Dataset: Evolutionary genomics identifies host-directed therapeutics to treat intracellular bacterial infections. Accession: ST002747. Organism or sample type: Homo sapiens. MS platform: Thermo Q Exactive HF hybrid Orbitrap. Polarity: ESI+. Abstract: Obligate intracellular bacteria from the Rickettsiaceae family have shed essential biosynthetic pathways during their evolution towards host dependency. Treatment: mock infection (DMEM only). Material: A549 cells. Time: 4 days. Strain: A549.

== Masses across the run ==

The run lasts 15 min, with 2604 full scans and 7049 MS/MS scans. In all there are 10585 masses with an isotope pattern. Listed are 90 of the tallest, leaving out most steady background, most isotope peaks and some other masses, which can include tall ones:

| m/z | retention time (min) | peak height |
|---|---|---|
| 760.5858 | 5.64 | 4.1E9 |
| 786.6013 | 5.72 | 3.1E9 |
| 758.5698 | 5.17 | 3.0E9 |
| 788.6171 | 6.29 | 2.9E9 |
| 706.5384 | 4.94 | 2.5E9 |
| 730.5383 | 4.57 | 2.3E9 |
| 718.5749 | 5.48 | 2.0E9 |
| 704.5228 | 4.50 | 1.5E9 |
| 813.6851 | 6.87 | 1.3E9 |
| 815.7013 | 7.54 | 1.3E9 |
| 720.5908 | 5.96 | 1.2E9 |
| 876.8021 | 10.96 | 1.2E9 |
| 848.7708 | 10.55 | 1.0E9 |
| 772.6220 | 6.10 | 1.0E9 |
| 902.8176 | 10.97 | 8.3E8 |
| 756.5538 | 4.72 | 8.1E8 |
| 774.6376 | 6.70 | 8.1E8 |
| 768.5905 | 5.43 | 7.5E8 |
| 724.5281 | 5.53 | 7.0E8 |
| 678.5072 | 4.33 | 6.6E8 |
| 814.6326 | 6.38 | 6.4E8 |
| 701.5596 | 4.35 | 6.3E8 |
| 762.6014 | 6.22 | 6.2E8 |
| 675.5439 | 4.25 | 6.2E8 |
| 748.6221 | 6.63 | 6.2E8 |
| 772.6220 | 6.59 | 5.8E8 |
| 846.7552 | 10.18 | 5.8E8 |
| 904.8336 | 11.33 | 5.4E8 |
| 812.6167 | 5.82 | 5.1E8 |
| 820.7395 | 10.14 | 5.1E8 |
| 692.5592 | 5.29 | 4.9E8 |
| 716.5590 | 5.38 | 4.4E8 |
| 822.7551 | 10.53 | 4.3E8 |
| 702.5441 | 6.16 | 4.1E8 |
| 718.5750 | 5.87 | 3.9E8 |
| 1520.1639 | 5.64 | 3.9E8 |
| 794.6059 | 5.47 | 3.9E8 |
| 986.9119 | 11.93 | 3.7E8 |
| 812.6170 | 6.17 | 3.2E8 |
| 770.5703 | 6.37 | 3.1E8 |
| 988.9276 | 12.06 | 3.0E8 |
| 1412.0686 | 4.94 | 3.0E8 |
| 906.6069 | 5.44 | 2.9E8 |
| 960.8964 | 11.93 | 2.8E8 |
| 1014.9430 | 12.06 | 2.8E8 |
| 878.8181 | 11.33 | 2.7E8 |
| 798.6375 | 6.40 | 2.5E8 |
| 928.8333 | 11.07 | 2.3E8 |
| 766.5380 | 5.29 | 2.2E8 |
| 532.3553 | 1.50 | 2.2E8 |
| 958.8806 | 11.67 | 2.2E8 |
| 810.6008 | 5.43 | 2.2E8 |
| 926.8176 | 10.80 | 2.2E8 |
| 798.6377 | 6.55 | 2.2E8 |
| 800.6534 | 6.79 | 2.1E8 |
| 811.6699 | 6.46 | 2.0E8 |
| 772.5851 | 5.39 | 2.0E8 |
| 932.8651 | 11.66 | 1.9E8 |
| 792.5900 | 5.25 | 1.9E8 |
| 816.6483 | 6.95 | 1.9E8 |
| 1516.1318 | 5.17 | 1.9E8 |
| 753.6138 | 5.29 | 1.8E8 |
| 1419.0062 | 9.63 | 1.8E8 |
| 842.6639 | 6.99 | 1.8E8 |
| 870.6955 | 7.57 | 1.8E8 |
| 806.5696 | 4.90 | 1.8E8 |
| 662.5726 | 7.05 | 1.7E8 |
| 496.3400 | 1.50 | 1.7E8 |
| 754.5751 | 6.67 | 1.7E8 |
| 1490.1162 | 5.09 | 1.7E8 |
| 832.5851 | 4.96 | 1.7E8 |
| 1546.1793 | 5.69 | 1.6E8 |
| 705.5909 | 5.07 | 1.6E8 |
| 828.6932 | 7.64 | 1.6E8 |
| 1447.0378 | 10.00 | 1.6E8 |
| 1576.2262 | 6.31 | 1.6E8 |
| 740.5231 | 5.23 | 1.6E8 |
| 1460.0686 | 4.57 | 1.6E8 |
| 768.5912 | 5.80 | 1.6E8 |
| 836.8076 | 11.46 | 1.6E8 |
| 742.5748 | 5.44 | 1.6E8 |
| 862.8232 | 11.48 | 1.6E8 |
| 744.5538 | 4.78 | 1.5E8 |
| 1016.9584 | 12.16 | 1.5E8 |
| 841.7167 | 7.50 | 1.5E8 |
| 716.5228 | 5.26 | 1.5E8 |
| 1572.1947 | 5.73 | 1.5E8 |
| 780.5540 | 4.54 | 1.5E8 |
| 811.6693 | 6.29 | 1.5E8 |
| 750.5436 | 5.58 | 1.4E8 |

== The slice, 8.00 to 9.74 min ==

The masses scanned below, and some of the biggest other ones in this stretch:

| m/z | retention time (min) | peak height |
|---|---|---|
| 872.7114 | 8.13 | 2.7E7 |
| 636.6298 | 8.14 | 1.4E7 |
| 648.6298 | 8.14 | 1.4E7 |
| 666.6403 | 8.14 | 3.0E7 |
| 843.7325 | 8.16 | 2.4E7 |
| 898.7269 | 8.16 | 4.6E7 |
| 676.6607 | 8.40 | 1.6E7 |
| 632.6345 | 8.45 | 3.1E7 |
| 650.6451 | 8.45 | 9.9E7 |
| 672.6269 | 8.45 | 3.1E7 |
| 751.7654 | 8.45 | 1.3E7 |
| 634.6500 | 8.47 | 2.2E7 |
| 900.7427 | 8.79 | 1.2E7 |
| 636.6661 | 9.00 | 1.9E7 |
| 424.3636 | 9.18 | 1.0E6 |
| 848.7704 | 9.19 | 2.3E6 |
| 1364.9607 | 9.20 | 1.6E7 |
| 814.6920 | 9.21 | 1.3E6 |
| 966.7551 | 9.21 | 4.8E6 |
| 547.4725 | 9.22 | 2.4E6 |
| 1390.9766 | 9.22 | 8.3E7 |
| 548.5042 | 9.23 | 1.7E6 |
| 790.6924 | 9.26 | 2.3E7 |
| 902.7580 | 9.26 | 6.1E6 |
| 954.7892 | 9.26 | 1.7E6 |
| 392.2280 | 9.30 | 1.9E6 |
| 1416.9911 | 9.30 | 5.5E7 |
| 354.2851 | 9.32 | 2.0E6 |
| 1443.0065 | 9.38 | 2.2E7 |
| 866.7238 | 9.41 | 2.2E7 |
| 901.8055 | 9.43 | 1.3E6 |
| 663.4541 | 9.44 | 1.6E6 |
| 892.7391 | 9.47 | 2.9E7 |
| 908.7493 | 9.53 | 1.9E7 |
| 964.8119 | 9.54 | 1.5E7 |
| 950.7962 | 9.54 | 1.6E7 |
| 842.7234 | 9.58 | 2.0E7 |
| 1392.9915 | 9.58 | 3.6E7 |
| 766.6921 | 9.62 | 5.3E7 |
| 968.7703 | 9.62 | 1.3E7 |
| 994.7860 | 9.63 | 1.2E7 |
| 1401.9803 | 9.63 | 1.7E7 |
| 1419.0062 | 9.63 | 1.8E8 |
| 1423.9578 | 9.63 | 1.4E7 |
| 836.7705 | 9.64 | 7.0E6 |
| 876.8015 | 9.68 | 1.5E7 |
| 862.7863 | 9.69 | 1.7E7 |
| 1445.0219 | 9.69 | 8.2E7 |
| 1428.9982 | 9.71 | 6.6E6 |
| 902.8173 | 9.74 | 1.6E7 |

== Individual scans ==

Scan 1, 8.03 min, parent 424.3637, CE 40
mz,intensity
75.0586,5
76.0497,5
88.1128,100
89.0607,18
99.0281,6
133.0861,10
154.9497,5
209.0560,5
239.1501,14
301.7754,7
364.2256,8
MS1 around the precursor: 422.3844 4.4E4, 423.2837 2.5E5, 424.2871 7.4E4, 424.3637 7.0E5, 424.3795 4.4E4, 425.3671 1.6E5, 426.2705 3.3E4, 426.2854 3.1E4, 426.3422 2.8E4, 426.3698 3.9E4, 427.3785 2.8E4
Ion formula probably C22H50NO6+. Confidence 0.86. Class: Organooxygen compounds.
Fragment ions:
239.1501 C10H23O6+

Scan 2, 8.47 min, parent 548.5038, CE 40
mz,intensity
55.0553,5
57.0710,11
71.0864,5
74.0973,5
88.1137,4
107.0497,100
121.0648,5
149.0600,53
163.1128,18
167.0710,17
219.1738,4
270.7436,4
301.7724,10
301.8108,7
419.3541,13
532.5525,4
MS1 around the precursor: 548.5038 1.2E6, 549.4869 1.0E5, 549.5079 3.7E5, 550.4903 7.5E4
[M+NH4]+ of C35H62O3; probably Irganox 1076, CCCCCCCCCCCCCCCCCCOC(=O)CCc1cc(C(C)(C)C)c(O)c(C(C)(C)C)c1 or a near isomer. Confidence 0.77. Class: Fatty Acyls.
Fragment ions:
419.3541 C27H47O3+
167.0710 C9H11O3+
163.1128 C11H15O+
149.0600 C9H9O2+
121.0648 C8H9O+
107.0497 C7H7O+
71.0864 C5H11+
57.0710 C4H9+
55.0553 C4H7+

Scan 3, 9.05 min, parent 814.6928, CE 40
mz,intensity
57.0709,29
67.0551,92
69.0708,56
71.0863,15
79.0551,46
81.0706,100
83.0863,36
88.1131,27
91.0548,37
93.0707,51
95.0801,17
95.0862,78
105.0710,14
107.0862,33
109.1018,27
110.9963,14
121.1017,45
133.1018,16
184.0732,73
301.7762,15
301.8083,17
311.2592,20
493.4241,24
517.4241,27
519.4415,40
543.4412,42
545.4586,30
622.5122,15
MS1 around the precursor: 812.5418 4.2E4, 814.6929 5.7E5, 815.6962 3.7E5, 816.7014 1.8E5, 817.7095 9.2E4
Level 4: C51H92NO6+.
Fragment ions:
545.4586 C35H61O4+
311.2592 C19H35O3+
133.1018 C10H13+
121.1017 C9H13+
110.9963 C4HNO3+•
109.1018 C8H13+
107.0862 C8H11+
105.0710 C8H9+
95.0862 C7H11+
93.0707 C7H9+
91.0548 C7H7+
88.1131 C5H14N+
83.0863 C6H11+
81.0706 C6H9+
79.0551 C6H7+
71.0863 C5H11+
69.0708 C5H9+
67.0551 C5H7+
57.0709 C4H9+

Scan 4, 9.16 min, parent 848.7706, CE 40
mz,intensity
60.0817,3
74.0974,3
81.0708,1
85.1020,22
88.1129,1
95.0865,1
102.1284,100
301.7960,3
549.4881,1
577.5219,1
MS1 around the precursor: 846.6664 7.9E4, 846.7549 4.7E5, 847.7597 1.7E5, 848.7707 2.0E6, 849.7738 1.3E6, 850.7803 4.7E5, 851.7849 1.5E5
The ion is C53H102NO6+. Confidence 0.95. Class: Glycerolipids.
Fragment ions:
85.1020 C6H13+

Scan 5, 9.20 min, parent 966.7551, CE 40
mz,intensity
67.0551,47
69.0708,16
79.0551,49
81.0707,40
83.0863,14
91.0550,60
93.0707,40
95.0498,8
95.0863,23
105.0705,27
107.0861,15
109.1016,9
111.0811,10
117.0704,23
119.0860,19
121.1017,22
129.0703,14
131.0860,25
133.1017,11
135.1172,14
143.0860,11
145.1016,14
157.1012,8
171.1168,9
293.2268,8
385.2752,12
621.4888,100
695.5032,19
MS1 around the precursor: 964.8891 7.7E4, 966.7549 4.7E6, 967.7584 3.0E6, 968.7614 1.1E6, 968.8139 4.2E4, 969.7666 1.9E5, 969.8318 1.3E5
The ion is C63H100NO6+. Confidence 1.00. Class: Glycerolipids.
Fragment ions:
385.2752 C25H37O3+
157.1012 C12H13+
145.1016 C11H13+
143.0860 C11H11+
135.1172 C10H15+
133.1017 C10H13+
131.0860 C10H11+
129.0703 C10H9+
121.1017 C9H13+
119.0860 C9H11+
117.0704 C9H9+
111.0811 C7H11O+
109.1016 C8H13+
107.0861 C8H11+
105.0705 C8H9+
95.0863 C7H11+
95.0498 C6H7O+
93.0707 C7H9+
91.0550 C7H7+
83.0863 C6H11+
81.0707 C6H9+
79.0551 C6H7+
69.0708 C5H9+
67.0551 C5H7+

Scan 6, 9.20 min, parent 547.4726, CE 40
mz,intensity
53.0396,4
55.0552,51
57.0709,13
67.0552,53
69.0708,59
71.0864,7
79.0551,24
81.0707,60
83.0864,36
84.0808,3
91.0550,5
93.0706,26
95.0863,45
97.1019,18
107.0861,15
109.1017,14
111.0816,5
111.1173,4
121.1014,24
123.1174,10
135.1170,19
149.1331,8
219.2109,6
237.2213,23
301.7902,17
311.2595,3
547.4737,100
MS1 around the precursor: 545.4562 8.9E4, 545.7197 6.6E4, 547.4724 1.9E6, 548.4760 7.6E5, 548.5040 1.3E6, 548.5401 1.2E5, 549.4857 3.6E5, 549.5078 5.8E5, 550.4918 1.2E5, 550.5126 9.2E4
The ion is C35H63O4+. Confidence 0.99. Class: Glycerolipids.
Fragment ions:
547.4737 C35H63O4+ (precursor)
311.2595 C19H35O3+
149.1331 C11H17+
135.1170 C10H15+
123.1174 C9H15+
121.1014 C9H13+
111.1173 C8H15+
111.0816 C7H11O+
109.1017 C8H13+
107.0861 C8H11+
97.1019 C7H13+
95.0863 C7H11+
93.0706 C7H9+
91.0550 C7H7+
83.0864 C6H11+
81.0707 C6H9+
79.0551 C6H7+
71.0864 C5H11+
69.0708 C5H9+
67.0552 C5H7+
57.0709 C4H9+
55.0552 C4H7+
53.0396 C4H5+

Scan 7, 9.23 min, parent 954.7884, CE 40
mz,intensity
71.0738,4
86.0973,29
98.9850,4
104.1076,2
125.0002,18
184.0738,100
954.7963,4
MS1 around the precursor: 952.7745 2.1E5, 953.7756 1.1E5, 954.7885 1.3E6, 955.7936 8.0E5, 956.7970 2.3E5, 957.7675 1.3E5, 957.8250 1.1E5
Lipid PC 48:2 (C56H108NO8P, [M+H]+); chains and positions are not fixed. Confidence 1.00.
Fragment ions:
954.7963 C56H109NO8P+ (precursor)
184.0738 C5H15NO4P+
125.0002 C2H6O4P+
86.0973 C5H12N+

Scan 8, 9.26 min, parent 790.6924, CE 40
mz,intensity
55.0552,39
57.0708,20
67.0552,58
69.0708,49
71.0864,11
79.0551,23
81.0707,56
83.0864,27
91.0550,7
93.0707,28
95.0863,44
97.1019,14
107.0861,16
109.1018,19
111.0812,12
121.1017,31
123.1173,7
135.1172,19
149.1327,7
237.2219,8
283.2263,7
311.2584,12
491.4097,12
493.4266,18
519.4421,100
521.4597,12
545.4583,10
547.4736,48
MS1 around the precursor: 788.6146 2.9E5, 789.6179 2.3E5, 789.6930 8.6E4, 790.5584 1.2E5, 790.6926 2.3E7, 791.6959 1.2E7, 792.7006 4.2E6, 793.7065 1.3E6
Level 3: TG 46:3 | C49H88O6 | [M+NH4]+.
Fragment ions:
545.4583 C35H61O4+
521.4597 C33H61O4+
149.1327 C11H17+
135.1172 C10H15+
123.1173 C9H15+
121.1017 C9H13+
111.0812 C7H11O+
109.1018 C8H13+
107.0861 C8H11+
97.1019 C7H13+
95.0863 C7H11+
93.0707 C7H9+
91.0550 C7H7+
83.0864 C6H11+
81.0707 C6H9+
79.0551 C6H7+
71.0864 C5H11+
69.0708 C5H9+
67.0552 C5H7+
57.0708 C4H9+
55.0552 C4H7+

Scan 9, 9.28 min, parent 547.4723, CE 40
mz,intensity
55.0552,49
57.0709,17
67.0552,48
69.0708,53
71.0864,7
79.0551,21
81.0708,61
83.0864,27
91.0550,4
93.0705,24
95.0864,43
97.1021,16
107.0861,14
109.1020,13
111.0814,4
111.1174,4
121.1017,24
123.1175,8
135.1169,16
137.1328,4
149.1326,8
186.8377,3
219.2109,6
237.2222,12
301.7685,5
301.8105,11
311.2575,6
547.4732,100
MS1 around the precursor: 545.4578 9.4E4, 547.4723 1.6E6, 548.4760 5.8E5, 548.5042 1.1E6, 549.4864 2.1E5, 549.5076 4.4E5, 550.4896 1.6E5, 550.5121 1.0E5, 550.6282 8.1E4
Likely formula C35H64O5 ([M+H-H2O]+, ion C35H63O4+). Confidence 0.95. Class: Glycerolipids.
Fragment ions:
547.4732 C35H63O4+ (precursor)
237.2222 C16H29O+
149.1326 C11H17+
137.1328 C10H17+
135.1169 C10H15+
123.1175 C9H15+
121.1017 C9H13+
111.1174 C8H15+
111.0814 C7H11O+
109.1020 C8H13+
107.0861 C8H11+
97.1021 C7H13+
95.0864 C7H11+
93.0705 C7H9+
91.0550 C7H7+
83.0864 C6H11+
81.0708 C6H9+
79.0551 C6H7+
71.0864 C5H11+
69.0708 C5H9+
67.0552 C5H7+
57.0709 C4H9+
55.0552 C4H7+

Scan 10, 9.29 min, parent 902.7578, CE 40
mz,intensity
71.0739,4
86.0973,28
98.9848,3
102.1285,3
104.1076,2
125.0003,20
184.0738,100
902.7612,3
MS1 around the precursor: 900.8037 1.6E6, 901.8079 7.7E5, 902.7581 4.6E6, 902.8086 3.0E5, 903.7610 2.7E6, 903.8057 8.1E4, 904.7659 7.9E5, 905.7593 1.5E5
Level 3: PC 44:0 | C52H104NO8P | [M+H]+.
Fragment ions:
902.7612 C52H105NO8P+ (precursor)
184.0738 C5H15NO4P+
125.0003 C2H6O4P+
86.0973 C5H12N+

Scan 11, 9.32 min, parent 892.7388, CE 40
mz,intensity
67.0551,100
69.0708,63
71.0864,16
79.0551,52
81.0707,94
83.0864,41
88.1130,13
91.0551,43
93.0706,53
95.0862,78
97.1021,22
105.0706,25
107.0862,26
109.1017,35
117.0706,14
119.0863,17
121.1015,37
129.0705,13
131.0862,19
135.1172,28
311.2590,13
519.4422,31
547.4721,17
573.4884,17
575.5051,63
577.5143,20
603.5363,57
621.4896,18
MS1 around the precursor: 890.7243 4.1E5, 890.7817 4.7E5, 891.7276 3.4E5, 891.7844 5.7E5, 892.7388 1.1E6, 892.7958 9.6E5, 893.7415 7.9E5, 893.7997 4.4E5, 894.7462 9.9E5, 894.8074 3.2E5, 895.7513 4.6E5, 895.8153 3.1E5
The ion is C57H98NO6+. Confidence 0.99. Class: Glycerolipids.
Fragment ions:
135.1172 C10H15+
131.0862 C10H11+
129.0705 C10H9+
121.1015 C9H13+
119.0863 C9H11+
117.0706 C9H9+
109.1017 C8H13+
107.0862 C8H11+
105.0706 C8H9+
97.1021 C7H13+
95.0862 C7H11+
93.0706 C7H9+
91.0551 C7H7+
83.0864 C6H11+
81.0707 C6H9+
79.0551 C6H7+
71.0864 C5H11+
69.0708 C5H9+
67.0551 C5H7+

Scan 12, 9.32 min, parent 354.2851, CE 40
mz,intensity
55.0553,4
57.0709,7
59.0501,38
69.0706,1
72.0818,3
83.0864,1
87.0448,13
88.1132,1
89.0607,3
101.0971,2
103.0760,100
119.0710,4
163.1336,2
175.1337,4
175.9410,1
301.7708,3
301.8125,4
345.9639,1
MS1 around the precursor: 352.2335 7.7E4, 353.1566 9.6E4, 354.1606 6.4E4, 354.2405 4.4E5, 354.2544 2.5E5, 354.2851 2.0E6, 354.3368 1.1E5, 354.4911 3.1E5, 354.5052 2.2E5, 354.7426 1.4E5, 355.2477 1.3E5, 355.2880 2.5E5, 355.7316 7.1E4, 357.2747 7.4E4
Likely formula C17H36O6 ([M+NH4]+, ion C17H40NO6+). Confidence 0.95. Class: Organooxygen compounds.
Fragment ions:
175.1337 C9H19O3+
119.0710 C5H11O3+
103.0760 C5H11O2+
87.0448 C4H7O2+
59.0501 C3H7O+
57.0709 C4H9+
Structure candidates for C17H36O6 [M+NH4]+, most likely first:
CCCCOCCOCCOCOCCOCCOCCCC 38%
not listed 62%

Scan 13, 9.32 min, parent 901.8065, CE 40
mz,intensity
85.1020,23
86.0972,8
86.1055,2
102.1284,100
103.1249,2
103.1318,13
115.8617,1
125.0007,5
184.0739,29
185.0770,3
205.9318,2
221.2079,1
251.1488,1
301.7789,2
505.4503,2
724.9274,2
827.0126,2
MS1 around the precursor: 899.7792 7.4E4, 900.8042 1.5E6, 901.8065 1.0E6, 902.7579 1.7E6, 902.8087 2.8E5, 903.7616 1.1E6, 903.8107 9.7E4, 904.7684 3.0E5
Low-mass fragments fit 102.1284 C6H16N+, 86.0972 C5H12N+, 85.1020 C6H13+.

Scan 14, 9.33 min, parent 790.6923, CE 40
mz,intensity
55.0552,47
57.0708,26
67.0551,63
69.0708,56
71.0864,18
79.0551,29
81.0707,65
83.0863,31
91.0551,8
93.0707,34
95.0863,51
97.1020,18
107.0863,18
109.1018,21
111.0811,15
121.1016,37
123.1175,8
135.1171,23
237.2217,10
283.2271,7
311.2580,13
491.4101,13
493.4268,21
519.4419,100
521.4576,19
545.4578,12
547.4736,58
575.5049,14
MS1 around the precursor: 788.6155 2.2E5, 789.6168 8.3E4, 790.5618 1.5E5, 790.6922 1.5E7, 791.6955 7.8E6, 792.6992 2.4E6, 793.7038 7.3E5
[M+NH4]+ of TG 46:3, C49H88O6 (rule-based lipid annotation).
Fragment ions:
493.4268 C31H57O4+
135.1171 C10H15+
123.1175 C9H15+
121.1016 C9H13+
111.0811 C7H11O+
109.1018 C8H13+
107.0863 C8H11+
97.1020 C7H13+
95.0863 C7H11+
93.0707 C7H9+
91.0551 C7H7+
83.0863 C6H11+
81.0707 C6H9+
79.0551 C6H7+
71.0864 C5H11+
69.0708 C5H9+
67.0551 C5H7+
57.0708 C4H9+
55.0552 C4H7+

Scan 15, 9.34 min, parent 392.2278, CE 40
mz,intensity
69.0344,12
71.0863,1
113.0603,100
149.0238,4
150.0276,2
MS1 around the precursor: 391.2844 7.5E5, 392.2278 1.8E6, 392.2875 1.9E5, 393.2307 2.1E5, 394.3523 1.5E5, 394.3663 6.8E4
Likely formula C18H30O8 ([M+NH4]+, ion C18H34NO8+). Confidence 0.98.
Fragment ions:
149.0238 C8H5O3+
113.0603 C6H9O2+
69.0344 C4H5O+
Structure candidates for C18H30O8 [M+NH4]+, most likely first:
C=C(C)C(=O)OCCOCCOCCOCCOCCOC(=O)C(=C)C 53%
not listed 47%

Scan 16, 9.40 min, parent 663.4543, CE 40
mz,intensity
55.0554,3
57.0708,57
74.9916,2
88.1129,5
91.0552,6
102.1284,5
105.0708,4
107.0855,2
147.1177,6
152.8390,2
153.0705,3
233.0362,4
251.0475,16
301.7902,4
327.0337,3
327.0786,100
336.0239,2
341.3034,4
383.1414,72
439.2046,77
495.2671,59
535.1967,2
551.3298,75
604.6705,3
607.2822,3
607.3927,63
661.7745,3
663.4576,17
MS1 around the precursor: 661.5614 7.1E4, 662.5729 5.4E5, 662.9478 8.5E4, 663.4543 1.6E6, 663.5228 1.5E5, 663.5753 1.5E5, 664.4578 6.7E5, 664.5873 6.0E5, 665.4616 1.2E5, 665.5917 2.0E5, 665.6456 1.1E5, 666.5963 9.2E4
Low-mass fragments fit 147.1177 C11H15+, 102.1284 C6H16N+, 91.0552 C7H7+, 88.1129 C5H14N+.

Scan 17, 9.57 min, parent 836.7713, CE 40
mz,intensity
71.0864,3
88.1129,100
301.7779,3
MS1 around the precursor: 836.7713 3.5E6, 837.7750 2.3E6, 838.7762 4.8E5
Ion formula probably C52H102NO6+. Confidence 0.82.
Fragment ions:
88.1129 C5H14N+

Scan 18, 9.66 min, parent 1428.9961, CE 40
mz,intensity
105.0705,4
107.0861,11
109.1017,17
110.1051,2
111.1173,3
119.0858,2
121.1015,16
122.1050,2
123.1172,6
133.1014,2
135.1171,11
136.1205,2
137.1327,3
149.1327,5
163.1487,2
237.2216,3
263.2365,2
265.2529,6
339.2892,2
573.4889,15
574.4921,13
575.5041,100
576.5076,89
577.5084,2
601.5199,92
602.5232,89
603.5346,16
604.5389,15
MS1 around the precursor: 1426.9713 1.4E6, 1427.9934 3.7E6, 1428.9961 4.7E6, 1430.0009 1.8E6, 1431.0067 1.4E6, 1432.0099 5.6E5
The ion is C79H145O17P2+. The selected precursor is its M+1 isotope peak.

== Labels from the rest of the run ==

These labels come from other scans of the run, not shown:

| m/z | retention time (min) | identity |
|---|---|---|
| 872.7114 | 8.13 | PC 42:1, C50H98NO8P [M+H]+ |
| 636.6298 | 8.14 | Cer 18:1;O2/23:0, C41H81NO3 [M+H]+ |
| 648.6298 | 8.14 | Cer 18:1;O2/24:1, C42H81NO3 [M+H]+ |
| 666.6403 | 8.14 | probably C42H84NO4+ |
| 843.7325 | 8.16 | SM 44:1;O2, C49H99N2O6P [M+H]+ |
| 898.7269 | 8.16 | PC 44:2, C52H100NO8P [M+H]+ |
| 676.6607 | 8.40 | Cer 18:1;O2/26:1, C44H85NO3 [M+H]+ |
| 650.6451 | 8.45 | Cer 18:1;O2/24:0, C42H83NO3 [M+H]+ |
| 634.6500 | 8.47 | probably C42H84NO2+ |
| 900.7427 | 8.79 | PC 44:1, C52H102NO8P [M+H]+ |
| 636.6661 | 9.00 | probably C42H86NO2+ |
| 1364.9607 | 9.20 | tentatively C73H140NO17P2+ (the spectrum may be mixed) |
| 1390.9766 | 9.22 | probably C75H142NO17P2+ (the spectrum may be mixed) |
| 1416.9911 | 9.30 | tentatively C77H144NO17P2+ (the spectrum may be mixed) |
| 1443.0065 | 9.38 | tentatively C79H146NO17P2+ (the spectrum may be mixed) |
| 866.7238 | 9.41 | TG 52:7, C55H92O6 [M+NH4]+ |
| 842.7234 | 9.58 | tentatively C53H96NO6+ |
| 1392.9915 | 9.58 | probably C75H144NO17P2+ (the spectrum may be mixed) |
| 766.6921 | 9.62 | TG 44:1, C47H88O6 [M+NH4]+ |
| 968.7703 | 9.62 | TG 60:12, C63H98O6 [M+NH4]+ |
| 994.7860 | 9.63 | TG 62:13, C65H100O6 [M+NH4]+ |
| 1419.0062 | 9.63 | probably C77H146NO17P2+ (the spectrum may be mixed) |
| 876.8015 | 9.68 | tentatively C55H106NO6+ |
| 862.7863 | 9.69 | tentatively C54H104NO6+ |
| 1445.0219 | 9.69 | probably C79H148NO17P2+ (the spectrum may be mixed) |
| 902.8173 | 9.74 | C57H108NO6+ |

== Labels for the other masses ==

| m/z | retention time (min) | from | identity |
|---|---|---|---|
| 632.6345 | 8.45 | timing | probably [M+H-H2O]+ of the molecule that gives 650.6451 (Cer 18:1;O2/24:0) |
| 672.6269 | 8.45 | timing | probably [M+Na]+ of the molecule that gives 650.6451 (Cer 18:1;O2/24:0) |
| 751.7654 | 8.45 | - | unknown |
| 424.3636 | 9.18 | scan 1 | tentatively C22H50NO6+ |
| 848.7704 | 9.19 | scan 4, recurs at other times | C53H102NO6+ (perhaps background, or a peak's tail) |
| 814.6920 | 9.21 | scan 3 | C51H92NO6+ |
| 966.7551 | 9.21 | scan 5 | C63H100NO6+ |
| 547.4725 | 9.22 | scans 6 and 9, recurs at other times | probably C35H64O5 [M+H-H2O]+ (perhaps background, or a peak's tail) |
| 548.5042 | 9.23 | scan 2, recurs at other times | likely Irganox 1076 or an isomer, C35H62O3 [M+NH4]+, usually a lab contaminant (perhaps background, or a peak's tail) |
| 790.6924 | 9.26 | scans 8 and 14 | TG 46:3, C49H88O6 [M+NH4]+ |
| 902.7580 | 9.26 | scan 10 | PC 44:0, C52H104NO8P [M+H]+ |
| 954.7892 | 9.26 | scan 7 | PC 48:2, C56H108NO8P [M+H]+ |
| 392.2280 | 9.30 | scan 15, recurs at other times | probably C18H30O8 [M+NH4]+ (perhaps background, or a peak's tail) |
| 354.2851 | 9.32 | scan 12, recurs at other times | probably C17H36O6 [M+NH4]+ (perhaps background, or a peak's tail) |
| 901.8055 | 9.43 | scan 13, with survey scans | probably an isotope peak of 900.8029 |
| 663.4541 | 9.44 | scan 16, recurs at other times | unknown (perhaps background, or a peak's tail) |
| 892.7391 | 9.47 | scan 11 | C57H98NO6+ |
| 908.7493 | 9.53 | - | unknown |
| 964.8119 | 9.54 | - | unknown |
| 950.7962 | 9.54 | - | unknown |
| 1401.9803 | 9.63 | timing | probably [M+H]+ of the molecule that gives 1419.0062 (C77H142O17P2) |
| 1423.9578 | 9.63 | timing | probably [M+Na]+ of the molecule that gives 1419.0062 (C77H142O17P2) |
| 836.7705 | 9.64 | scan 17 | tentatively C52H102NO6+ |
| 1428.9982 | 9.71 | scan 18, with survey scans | probably an isotope peak of 1427.9946 |

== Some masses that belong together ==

- At 8.45 min, 3 masses probably come from one molecule, Cer 18:1;O2/24:0 (C42H83NO3): 650.6451 [M+H]+, 672.6269 [M+Na]+ and 632.6345 [M+H-H2O]+.
- At 9.63 min, 3 masses probably come from one molecule, C77H142O17P2: 1419.0062 [M+NH4]+, 1401.9803 [M+H]+ and 1423.9578 [M+Na]+.